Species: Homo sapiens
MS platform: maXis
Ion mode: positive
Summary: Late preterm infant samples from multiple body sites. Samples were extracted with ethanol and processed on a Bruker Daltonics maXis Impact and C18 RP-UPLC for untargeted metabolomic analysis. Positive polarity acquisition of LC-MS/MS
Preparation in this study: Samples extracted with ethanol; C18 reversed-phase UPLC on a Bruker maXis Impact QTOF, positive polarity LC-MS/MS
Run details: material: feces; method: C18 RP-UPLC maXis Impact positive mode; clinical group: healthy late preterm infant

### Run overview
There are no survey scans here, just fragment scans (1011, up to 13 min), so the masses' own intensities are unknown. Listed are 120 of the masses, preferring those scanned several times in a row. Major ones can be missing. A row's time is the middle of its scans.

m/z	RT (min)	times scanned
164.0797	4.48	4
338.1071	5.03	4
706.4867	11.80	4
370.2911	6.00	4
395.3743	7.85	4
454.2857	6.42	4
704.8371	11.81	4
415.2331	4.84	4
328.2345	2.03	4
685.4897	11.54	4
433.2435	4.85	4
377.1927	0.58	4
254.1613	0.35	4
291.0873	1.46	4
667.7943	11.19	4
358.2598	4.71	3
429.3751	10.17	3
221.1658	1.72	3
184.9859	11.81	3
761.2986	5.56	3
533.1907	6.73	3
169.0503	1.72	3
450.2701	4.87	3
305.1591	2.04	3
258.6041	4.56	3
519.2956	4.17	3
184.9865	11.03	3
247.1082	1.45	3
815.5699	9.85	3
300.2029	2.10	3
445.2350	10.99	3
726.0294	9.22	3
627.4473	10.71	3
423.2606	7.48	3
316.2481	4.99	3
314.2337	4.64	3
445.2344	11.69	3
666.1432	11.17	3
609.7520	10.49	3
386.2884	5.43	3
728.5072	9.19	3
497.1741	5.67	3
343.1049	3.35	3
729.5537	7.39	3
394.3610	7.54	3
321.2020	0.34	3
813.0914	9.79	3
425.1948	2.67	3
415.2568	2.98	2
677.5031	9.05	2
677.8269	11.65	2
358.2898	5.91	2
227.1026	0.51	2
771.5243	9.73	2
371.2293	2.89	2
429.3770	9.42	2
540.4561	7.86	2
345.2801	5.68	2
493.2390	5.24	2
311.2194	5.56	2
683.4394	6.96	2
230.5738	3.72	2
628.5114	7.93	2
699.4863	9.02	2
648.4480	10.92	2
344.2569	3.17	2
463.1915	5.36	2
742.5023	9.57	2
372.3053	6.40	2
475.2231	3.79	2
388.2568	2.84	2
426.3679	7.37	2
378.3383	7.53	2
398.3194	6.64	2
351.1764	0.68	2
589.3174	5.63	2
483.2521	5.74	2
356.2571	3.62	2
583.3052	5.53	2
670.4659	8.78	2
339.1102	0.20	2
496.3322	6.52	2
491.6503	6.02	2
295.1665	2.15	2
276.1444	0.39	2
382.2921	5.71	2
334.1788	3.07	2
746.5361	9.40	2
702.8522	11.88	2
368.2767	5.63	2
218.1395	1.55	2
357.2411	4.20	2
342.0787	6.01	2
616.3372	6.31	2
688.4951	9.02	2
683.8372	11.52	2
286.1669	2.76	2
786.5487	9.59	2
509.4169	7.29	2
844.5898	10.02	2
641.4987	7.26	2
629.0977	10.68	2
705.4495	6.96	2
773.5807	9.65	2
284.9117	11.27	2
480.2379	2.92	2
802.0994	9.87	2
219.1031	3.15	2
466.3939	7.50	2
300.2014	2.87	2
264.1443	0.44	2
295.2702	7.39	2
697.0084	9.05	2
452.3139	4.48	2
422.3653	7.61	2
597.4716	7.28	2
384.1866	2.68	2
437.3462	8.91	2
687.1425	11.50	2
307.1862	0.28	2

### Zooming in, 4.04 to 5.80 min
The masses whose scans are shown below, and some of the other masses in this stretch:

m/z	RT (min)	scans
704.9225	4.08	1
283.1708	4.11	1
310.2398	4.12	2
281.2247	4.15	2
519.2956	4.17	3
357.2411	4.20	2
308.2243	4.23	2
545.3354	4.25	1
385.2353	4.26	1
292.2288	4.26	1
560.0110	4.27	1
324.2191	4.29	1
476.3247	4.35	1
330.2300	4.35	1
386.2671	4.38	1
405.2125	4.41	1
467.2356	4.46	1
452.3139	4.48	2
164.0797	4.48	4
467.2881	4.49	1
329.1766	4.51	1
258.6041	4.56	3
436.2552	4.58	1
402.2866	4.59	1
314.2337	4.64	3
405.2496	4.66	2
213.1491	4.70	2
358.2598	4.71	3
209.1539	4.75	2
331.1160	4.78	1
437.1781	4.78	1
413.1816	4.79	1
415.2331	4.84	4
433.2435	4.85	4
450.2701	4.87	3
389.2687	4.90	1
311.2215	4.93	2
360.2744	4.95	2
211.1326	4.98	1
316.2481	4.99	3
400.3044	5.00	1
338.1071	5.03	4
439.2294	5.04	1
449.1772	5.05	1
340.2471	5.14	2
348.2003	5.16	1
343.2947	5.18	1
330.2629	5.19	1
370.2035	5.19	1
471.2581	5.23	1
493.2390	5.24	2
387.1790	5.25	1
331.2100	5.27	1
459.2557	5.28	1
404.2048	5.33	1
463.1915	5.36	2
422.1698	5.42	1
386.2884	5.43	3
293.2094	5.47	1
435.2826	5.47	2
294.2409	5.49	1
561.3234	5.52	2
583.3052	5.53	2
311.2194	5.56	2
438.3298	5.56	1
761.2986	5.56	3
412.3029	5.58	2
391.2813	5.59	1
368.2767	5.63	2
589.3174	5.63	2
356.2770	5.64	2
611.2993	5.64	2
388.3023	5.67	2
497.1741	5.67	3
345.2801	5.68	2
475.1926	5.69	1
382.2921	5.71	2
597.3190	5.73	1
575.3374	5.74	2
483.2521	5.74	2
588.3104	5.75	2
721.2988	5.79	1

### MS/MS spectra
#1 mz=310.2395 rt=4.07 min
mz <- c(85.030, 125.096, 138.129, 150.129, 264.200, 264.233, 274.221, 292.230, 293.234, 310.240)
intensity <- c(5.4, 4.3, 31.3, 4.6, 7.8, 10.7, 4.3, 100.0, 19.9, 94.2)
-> Ion formula C18H32NO3+; adduct and structure open. Confidence 0.99.
Fragment ions:
m/z 310.240 C18H32NO3+ precursor
m/z 292.230 C18H30NO2+ (loss of H2O)
m/z 274.221 C18H28NO+ (loss of 2 H2O)
m/z 264.233 C17H30NO+ (loss of CH2O2)
m/z 150.129 C10H16N+ (loss of C8H16O3)
m/z 138.129 C9H16N+ (loss of C9H16O3)
m/z 125.096 C8H13O+ (loss of C10H19NO2)
m/z 85.030 C4H5O2+

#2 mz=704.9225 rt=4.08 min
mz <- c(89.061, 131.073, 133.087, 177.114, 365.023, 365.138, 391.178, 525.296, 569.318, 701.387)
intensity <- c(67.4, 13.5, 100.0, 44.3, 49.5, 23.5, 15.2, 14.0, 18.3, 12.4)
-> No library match. No formula scored well. Small ions: 89.061 C4H9O2+. Possible markers: 89.061 (polyethylene glycol unit).

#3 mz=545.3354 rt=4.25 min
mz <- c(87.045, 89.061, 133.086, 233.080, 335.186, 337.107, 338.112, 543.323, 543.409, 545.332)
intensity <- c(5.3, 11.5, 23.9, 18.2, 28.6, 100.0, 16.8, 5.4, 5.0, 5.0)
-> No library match. No formula scored well. Small ions: 89.061 C4H9O2+, 87.045 C4H7O2+.

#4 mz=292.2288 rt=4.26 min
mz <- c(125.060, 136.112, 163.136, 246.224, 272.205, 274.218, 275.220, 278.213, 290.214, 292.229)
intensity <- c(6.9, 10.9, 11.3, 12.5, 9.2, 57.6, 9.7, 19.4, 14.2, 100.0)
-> Ion formula C18H30NO2+; adduct and structure open. Confidence 0.97.
Fragment ions:
m/z 292.229 C18H30NO2+ precursor
m/z 278.213 C17H28NO2+ (loss of CH2)
m/z 274.218 C18H28NO+ (loss of H2O)
m/z 246.224 C17H28N+ (loss of CH2O2)
m/z 136.112 C9H14N+ (loss of C9H16O2)
m/z 125.060 C7H9O2+ (loss of C11H21N)

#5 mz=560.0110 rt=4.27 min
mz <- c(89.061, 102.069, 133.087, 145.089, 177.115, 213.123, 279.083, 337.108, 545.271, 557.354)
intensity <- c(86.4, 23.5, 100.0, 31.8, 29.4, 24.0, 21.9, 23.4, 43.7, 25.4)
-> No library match. No formula scored well. Small ions: 89.061 C4H9O2+. Possible markers: 89.061 (polyethylene glycol unit).

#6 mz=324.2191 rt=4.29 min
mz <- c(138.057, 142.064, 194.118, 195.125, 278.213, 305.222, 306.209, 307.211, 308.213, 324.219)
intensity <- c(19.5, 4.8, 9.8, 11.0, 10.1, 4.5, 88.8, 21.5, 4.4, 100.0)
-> Ion C18H30NO4+, likely [M+H]+ of C18H29NO4; structure open. Confidence 0.97.
Fragment ions:
m/z 324.219 C18H30NO4+ precursor
m/z 306.209 C18H28NO3+ (loss of H2O)
m/z 278.213 C17H28NO2+ (loss of CH2O2)
m/z 194.118 C11H16NO2+ (loss of C7H14O2)
m/z 138.057 C7H8NO2+ (loss of C11H22O2)

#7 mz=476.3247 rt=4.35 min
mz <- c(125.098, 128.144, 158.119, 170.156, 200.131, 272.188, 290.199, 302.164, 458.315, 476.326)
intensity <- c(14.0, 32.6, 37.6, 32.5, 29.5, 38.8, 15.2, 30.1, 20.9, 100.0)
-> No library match. Candidate ion formulas, none certain: C24H46NO8+, score 0.86. If right, neutral C24H45NO8, [M+H]+. Under C24H46NO8+: peaks explained: 458.315 C24H44NO7+, 302.164 C14H24NO6+, 290.199 C14H28NO5+, 272.188 C14H26NO4+, 200.131 C10H18NO3+, 170.156 C10H20NO+, 158.119 C8H16NO2+, 128.144 C8H18N+, 125.098 C8H13O+. Precursor loses H2O to 458.315.

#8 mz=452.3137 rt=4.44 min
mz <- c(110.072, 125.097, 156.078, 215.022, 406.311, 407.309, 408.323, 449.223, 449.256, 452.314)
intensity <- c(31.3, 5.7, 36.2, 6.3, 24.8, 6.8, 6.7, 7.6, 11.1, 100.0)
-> Tentative composition C24H42N3O5+. Confidence 0.58.
Possible structures for C24H41N3O5 [M+H]+ (probability):
O=C(O)CCCCCCCCCCCCCCCCC(=O)NC(Cc1cnc[nH]1)C(=O)O (in silico): 0.11
other: 0.89
Fragment ions:
m/z 452.314 C24H42N3O5+ precursor
m/z 408.323 C23H42N3O3+ (loss of CO2)
m/z 406.311 C23H40N3O3+ (loss of CH2O2)
m/z 156.078 C6H10N3O2+
m/z 125.097 C8H13O+
m/z 110.072 C5H8N3+

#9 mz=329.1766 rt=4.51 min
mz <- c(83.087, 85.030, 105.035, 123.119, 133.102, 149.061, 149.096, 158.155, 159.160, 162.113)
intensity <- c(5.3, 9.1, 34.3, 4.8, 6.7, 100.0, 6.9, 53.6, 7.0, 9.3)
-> Ion C20H25O4+, likely [M+H]+ of C20H24O4; structure open. Confidence 0.86.
Fragment ions:
m/z 149.096 C10H13O+ (loss of C10H12O3)
m/z 149.061 C9H9O2+ (loss of C11H16O2)
m/z 133.102 C10H13+ (loss of C10H12O4)
m/z 123.119 C9H15+
m/z 105.035 C7H5O+
m/z 85.030 C4H5O2+
m/z 83.087 C6H11+

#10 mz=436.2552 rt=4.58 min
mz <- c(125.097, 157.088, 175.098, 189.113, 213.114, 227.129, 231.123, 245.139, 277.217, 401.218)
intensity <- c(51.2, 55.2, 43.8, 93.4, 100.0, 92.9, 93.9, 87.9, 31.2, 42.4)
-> Ion formula C20H38NO9+; adduct and structure open. Confidence 0.99.
Fragment ions:
m/z 401.218 C20H33O8+ (loss of H2O + NH3)
m/z 277.217 C18H29O2+
m/z 245.139 C12H21O5+ (loss of C8H17NO4)
m/z 231.123 C11H19O5+
m/z 227.129 C12H19O4+
m/z 213.114 C11H17O4+
m/z 189.113 C9H17O4+
m/z 175.098 C8H15O4+
m/z 157.088 C8H13O3+
m/z 125.097 C8H13O+

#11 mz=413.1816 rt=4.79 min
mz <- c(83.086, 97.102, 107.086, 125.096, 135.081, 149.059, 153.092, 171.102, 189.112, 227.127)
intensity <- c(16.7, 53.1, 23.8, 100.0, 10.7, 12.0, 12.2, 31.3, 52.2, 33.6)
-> Ion C20H29O9+, likely [M+H]+ of C20H28O9; structure open. A better scan would help confirm this. Confidence 0.75.
Fragment ions:
m/z 227.127 C12H19O4+ (loss of C8H10O5)
m/z 189.112 C9H17O4+
m/z 171.102 C9H15O3+
m/z 153.092 C9H13O2+
m/z 149.059 C9H9O2+
m/z 135.081 C9H11O+
m/z 125.096 C8H13O+
m/z 107.086 C8H11+
m/z 97.102 C7H13+
m/z 83.086 C6H11+

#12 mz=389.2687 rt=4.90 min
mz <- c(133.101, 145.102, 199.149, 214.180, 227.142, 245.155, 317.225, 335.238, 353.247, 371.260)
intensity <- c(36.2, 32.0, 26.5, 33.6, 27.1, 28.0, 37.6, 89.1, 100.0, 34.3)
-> Ion formula C24H37O4+; adduct and structure open. Confidence 1.00.
Fragment ions:
m/z 371.260 C24H35O3+ (loss of H2O)
m/z 353.247 C24H33O2+ (loss of 2 H2O)
m/z 335.238 C24H31O+ (loss of 3 H2O)
m/z 317.225 C24H29+
m/z 245.155 C16H21O2+ (loss of C8H16O2)
m/z 227.142 C16H19O+ (loss of C8H18O3)
m/z 199.149 C15H19+ (loss of C9H18O4)
m/z 145.102 C11H13+
m/z 133.101 C10H13+

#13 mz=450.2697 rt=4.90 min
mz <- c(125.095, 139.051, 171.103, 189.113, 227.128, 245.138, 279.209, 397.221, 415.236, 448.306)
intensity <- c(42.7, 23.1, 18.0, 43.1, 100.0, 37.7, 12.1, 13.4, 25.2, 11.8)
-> Tentative composition C21H40NO9+.
Fragment ions:
m/z 415.236 C21H35O8+ (loss of H2O + NH3)
m/z 397.221 C21H33O7+ (loss of 2 H2O + NH3)
m/z 245.138 C12H21O5+
m/z 227.128 C12H19O4+
m/z 189.113 C9H17O4+
m/z 171.103 C9H15O3+
m/z 125.095 C8H13O+

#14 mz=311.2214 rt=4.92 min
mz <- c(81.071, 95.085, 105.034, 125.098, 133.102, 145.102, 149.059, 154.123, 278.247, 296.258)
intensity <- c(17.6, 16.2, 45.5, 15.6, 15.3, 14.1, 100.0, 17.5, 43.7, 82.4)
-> Tentative composition C18H31O4+. Confidence 0.60.
Fragment ions:
m/z 149.059 C9H9O2+
m/z 145.102 C11H13+
m/z 133.102 C10H13+ (loss of C8H18O4)
m/z 125.098 C8H13O+ (loss of C10H18O3)
m/z 105.034 C7H5O+
m/z 95.085 C7H11+
m/z 81.071 C6H9+

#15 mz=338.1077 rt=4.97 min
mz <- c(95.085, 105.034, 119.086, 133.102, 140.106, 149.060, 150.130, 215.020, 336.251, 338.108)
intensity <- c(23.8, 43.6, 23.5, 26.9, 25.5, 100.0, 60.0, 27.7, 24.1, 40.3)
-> Tentative composition C18H18NaO5+. What was isolated is the M+1 isotope of that ion.

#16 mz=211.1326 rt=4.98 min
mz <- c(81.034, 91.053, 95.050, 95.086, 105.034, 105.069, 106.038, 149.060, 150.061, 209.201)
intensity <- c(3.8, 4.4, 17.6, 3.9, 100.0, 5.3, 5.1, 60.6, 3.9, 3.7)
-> Ion C12H19O3+, likely [M+H]+ of C12H18O3; structure open. A better scan would help confirm this. Confidence 0.75.
Fragment ions:
m/z 149.060 C9H9O2+
m/z 105.069 C8H9+ (loss of C4H10O3)
m/z 105.034 C7H5O+
m/z 95.050 C6H7O+ (loss of C6H12O2)
m/z 91.053 C7H7+ (loss of C5H12O3)

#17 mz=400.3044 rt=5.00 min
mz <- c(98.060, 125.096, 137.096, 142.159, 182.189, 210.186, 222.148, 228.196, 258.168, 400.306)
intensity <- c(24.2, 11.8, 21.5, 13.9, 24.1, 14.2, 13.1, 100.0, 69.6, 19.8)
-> Tentative composition C22H42NO5+. Confidence 0.70.
Fragment ions:
m/z 400.306 C22H42NO5+ precursor
m/z 228.196 C13H26NO2+ (loss of C9H16O3)
m/z 210.186 C13H24NO+ (loss of C9H18O4)
m/z 142.159 C9H20N+
m/z 137.096 C9H13O+
m/z 125.096 C8H13O+
m/z 98.060 C5H8NO+

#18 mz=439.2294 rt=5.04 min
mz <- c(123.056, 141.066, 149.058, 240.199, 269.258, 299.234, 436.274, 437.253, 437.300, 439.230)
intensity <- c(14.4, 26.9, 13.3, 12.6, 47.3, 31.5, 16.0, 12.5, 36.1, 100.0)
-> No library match. No formula scored well.

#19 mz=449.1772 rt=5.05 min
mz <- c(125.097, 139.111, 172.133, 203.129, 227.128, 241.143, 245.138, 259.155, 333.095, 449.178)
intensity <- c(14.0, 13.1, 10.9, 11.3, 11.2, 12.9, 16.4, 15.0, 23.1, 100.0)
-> Tentative composition C21H30NaO9+. A better scan would help confirm this. Confidence 0.85.
Fragment ions:
m/z 449.178 C21H30NaO9+ precursor
m/z 333.095 C15H18NaO7+ (loss of C6H12O2)
m/z 203.129 C10H19O4+
m/z 125.097 C8H13O+

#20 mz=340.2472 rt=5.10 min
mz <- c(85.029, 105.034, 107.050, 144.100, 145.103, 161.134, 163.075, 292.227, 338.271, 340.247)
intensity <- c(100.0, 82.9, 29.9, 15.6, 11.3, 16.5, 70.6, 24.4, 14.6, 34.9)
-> Ion formula C19H34NO4+; adduct and structure open. Confidence 0.98.
Fragment ions:
m/z 340.247 C19H34NO4+ precursor
m/z 292.227 C18H30NO2+ (loss of CH4O2)
m/z 163.075 C10H11O2+
m/z 161.134 C12H17+ (loss of C7H17NO4)
m/z 145.103 C11H13+
m/z 107.050 C7H7O+
m/z 105.034 C7H5O+
m/z 85.029 C4H5O2+

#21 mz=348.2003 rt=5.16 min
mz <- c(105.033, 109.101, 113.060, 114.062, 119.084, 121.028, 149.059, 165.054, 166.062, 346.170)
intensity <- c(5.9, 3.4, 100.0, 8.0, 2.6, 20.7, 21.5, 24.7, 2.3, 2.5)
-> [M+NH4]+ of C16H26O7, probably Tetraethylene glycol dimethacrylate, C=C(C)C(=O)OCCOCCOCCOCCOC(=O)C(=C)C. Confidence 0.75.
Possible structures for C16H26O7 [M+NH4]+ (probability):
Tetraethylene glycol dimethacrylate, C=C(C)C(=O)OCCOCCOCCOCCOC(=O)C(=C)C: 0.75
other: 0.25
Fragment ions:
m/z 165.054 C9H9O3+
m/z 149.059 C9H9O2+
m/z 121.028 C7H5O2+
m/z 113.060 C6H9O2+
m/z 105.033 C7H5O+

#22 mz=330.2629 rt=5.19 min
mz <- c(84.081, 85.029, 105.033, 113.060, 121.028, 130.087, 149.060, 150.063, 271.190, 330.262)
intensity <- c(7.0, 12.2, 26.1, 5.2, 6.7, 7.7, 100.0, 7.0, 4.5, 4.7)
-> Ion formula C18H36NO4+; adduct and structure open. Confidence 0.94. Class: Fatty Acyls. A better scan would help confirm this.
Fragment ions:
m/z 330.262 C18H36NO4+ precursor
m/z 271.190 C15H27O4+ (loss of C3H9N)
m/z 149.060 C9H9O2+
m/z 130.087 C6H12NO2+
m/z 121.028 C7H5O2+
m/z 113.060 C6H9O2+
m/z 105.033 C7H5O+
m/z 85.029 C4H5O2+
m/z 84.081 C5H10N+

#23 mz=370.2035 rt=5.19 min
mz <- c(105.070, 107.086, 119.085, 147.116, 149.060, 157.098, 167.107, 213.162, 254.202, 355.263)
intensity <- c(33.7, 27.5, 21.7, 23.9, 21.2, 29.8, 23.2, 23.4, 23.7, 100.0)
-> Ion C19H32NO4S+, likely [M+H]+ of C19H31NO4S; structure open. A better scan would help confirm this. Confidence 0.87.
Fragment ions:
m/z 167.107 C10H15O2+
m/z 149.060 C9H9O2+
m/z 147.116 C11H15+
m/z 119.085 C9H11+
m/z 107.086 C8H11+
m/z 105.070 C8H9+

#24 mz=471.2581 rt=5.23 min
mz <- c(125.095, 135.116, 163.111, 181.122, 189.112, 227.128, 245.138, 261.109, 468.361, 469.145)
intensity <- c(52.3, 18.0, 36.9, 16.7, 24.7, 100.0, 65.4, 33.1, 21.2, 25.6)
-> Ion C24H39O9+, likely [M+H]+ of C24H38O9; structure open. Confidence 0.73.
Fragment ions:
m/z 245.138 C12H21O5+
m/z 227.128 C12H19O4+
m/z 189.112 C9H17O4+
m/z 181.122 C11H17O2+
m/z 163.111 C11H15O+
m/z 135.116 C10H15+
m/z 125.095 C8H13O+

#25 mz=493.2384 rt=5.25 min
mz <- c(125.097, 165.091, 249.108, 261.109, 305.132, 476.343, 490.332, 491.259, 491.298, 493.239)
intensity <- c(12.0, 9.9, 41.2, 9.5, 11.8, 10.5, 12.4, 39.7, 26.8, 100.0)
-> Comes out with scan 24, and together they fit one molecule, C24H38O9, as [M+H]+ there and [M+Na]+ here. The ion is then C24H38NaO9+.
Fragment ions:
m/z 493.239 C24H38NaO9+ precursor
m/z 261.109 C13H18NaO4+
m/z 249.108 C12H18NaO4+
m/z 125.097 C8H13O+

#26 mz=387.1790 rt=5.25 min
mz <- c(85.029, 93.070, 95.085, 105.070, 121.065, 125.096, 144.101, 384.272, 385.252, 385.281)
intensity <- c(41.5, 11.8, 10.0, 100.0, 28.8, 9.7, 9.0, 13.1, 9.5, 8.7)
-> Tentative composition C22H27O6+. A better scan would help confirm this. Confidence 0.67.
Possible structures for C22H26O6 [M+H]+ (probability):
Cc1ccc(C2OC3COC(c4ccc(C)cc4)OC3C(C(O)CO)O2)cc1: 0.27
Cc1cccc(C2OC3COC(c4cccc(C)c4)OC3C(C(O)CO)O2)c1: 0.05
Cc1ccc(C2OC3COC(c4ccccc4C)OC3C(C(O)CO)O2)cc1: 0.04
other: 0.64
Fragment ions:
m/z 125.096 C8H13O+
m/z 121.065 C8H9O+
m/z 105.070 C8H9+
m/z 95.085 C7H11+
m/z 93.070 C7H9+
m/z 85.029 C4H5O2+

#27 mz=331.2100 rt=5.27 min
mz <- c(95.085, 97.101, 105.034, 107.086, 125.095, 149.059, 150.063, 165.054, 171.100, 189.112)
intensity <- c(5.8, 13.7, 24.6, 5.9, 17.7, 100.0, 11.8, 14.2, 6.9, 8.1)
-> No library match. No formula scored well. Small ions: 97.101 C7H13+.

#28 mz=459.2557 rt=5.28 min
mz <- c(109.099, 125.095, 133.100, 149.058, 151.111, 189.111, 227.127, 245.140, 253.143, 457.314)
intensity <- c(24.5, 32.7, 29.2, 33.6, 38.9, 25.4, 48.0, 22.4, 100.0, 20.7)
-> Tentative composition C23H39O9+. A better scan would help confirm this. Confidence 0.86.
Fragment ions:
m/z 253.143 C14H21O4+
m/z 245.140 C12H21O5+
m/z 227.127 C12H19O4+
m/z 189.111 C9H17O4+
m/z 151.111 C10H15O+
m/z 133.100 C10H13+
m/z 125.095 C8H13O+

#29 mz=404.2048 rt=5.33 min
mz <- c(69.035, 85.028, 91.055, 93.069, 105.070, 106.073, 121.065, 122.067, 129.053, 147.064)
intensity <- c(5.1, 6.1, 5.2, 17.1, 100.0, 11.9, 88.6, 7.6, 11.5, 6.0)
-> Ion C22H30NO6+, likely [M+NH4]+ of C22H26O6; structure open. Confidence 0.94.
Possible structures for C22H26O6 [M+NH4]+ (probability):
Cc1ccc(C2OC3COC(c4ccc(C)cc4)OC3C(C(O)CO)O2)cc1: 0.47
Cc1ccc(C2OCC(C(O)C(O)C3COC(c4ccc(C)cc4)O3)O2)cc1: 0.09
Cc1ccccc1C1OC2COC(c3ccccc3C)OC2C(C(O)CO)O1: 0.04
Cc1ccc(C2OCC(C3OC(c4ccc(C)cc4)OC3C(O)CO)O2)cc1: 0.03
other: 0.37
Fragment ions:
m/z 129.053 C6H9O3+
m/z 121.065 C8H9O+
m/z 105.070 C8H9+
m/z 93.069 C7H9+
m/z 91.055 C7H7+
m/z 85.028 C4H5O2+
m/z 69.035 C4H5O+

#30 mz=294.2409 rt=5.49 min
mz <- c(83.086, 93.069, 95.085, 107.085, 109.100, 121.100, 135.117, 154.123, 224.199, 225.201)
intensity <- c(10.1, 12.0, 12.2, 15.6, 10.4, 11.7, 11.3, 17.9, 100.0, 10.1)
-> Tentative composition C18H32NO2+. A better scan would help confirm this.

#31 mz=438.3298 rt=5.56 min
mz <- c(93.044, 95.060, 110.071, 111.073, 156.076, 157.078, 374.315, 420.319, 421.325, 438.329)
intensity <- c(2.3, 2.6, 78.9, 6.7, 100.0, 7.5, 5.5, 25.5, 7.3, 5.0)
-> Ion C24H44N3O4+, likely [M+H]+ of C24H43N3O4; structure open. Confidence 1.00.
Fragment ions:
m/z 420.319 C24H42N3O3+ (loss of H2O)
m/z 156.076 C6H10N3O2+
m/z 110.071 C5H8N3+

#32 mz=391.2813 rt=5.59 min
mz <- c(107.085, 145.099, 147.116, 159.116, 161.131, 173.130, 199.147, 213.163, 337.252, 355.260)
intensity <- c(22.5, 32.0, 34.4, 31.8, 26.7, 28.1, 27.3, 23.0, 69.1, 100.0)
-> Ion formula C24H39O4+; adduct and structure open. Confidence 1.00. Class: Steroids and steroid derivatives.
Fragment ions:
m/z 337.252 C24H33O+ (loss of 3 H2O)
m/z 213.163 C16H21+ (loss of C8H18O4)
m/z 199.147 C15H19+ (loss of C9H20O4)
m/z 159.116 C12H15+
m/z 147.116 C11H15+
m/z 107.085 C8H11+

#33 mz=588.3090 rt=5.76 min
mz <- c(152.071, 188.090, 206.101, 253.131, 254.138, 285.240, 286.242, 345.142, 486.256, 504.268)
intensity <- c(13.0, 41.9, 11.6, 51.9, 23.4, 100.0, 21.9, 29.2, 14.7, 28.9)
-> Tentative composition C25H51NO12P+. A better scan would help confirm this.

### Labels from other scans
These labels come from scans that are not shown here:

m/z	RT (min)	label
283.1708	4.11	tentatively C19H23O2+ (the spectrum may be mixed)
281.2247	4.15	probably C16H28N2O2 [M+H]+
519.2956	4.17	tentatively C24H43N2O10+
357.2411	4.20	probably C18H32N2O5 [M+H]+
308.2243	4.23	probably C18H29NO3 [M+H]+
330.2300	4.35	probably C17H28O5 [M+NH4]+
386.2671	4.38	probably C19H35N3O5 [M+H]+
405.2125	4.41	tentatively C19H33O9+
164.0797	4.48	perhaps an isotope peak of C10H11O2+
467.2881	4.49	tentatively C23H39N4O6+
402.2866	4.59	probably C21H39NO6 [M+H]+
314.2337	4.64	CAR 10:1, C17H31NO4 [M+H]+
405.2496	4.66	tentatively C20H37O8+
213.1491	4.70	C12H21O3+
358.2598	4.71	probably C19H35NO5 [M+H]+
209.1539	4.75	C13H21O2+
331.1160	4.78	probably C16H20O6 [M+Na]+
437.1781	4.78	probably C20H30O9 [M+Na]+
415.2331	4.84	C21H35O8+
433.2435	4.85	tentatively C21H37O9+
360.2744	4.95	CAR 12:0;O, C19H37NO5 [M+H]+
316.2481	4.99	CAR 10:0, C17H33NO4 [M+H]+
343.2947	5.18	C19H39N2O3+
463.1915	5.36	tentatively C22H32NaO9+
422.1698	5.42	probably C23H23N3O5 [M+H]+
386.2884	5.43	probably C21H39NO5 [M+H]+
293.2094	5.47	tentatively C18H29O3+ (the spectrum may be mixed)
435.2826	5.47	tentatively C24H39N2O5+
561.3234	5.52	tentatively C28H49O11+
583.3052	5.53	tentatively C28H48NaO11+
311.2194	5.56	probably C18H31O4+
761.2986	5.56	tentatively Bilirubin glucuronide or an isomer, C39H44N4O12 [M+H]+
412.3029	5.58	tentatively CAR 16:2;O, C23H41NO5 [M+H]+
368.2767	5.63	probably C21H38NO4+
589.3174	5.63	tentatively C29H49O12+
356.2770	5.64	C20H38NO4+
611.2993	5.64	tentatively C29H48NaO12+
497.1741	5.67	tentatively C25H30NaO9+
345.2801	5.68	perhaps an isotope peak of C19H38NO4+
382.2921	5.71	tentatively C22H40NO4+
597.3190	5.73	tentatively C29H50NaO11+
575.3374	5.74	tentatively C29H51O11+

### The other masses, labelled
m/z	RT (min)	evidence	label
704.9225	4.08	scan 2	not assigned
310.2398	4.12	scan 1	C18H32NO3+
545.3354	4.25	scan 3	not assigned
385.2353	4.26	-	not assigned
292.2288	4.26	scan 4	C18H30NO2+
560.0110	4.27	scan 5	not assigned
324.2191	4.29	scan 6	probably C18H29NO4 [M+H]+
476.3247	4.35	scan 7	not assigned
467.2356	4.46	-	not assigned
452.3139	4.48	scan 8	tentatively C24H42N3O5+
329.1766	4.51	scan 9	probably C20H24O4 [M+H]+
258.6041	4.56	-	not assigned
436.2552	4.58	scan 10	C20H38NO9+
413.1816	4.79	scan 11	probably C20H28O9 [M+H]+
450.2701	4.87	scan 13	tentatively C21H40NO9+
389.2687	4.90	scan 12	C24H37O4+
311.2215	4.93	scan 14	tentatively C18H31O4+
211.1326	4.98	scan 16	probably C12H18O3 [M+H]+
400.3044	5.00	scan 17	tentatively C22H42NO5+
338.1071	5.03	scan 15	perhaps an isotope peak of C18H18NaO5+
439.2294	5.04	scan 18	not assigned
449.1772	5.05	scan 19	tentatively C21H30NaO9+
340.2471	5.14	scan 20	C19H34NO4+
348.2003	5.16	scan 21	likely Tetraethylene glycol dimethacrylate, C16H26O7 [M+NH4]+, usually a lab contaminant
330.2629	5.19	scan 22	probably C18H36NO4+
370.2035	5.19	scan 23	probably C19H31NO4S [M+H]+
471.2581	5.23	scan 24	probably C24H38O9 [M+H]+
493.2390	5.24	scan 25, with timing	probably [M+Na]+ of the molecule that gives 471.2581 (C24H38O9)
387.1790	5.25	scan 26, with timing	probably [M+H]+ of the molecule that gives 404.2048 (C22H26O6)
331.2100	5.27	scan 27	not assigned
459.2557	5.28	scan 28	tentatively C23H39O9+
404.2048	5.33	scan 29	probably C22H26O6 [M+NH4]+
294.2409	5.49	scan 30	tentatively C18H32NO2+
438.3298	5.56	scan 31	probably C24H43N3O4 [M+H]+
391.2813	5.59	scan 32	C24H39O4+
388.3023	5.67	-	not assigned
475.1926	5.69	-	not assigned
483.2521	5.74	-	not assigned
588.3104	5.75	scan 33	tentatively C25H51NO12P+
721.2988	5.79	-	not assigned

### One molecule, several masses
- At 5.23 min, 2 masses probably come from one molecule, C24H38O9: 471.2581 [M+H]+ and 493.2390 [M+Na]+.
- At 5.33 min, 2 masses probably come from one molecule, C22H26O6: 404.2048 [M+NH4]+ and 387.1790 [M+H]+.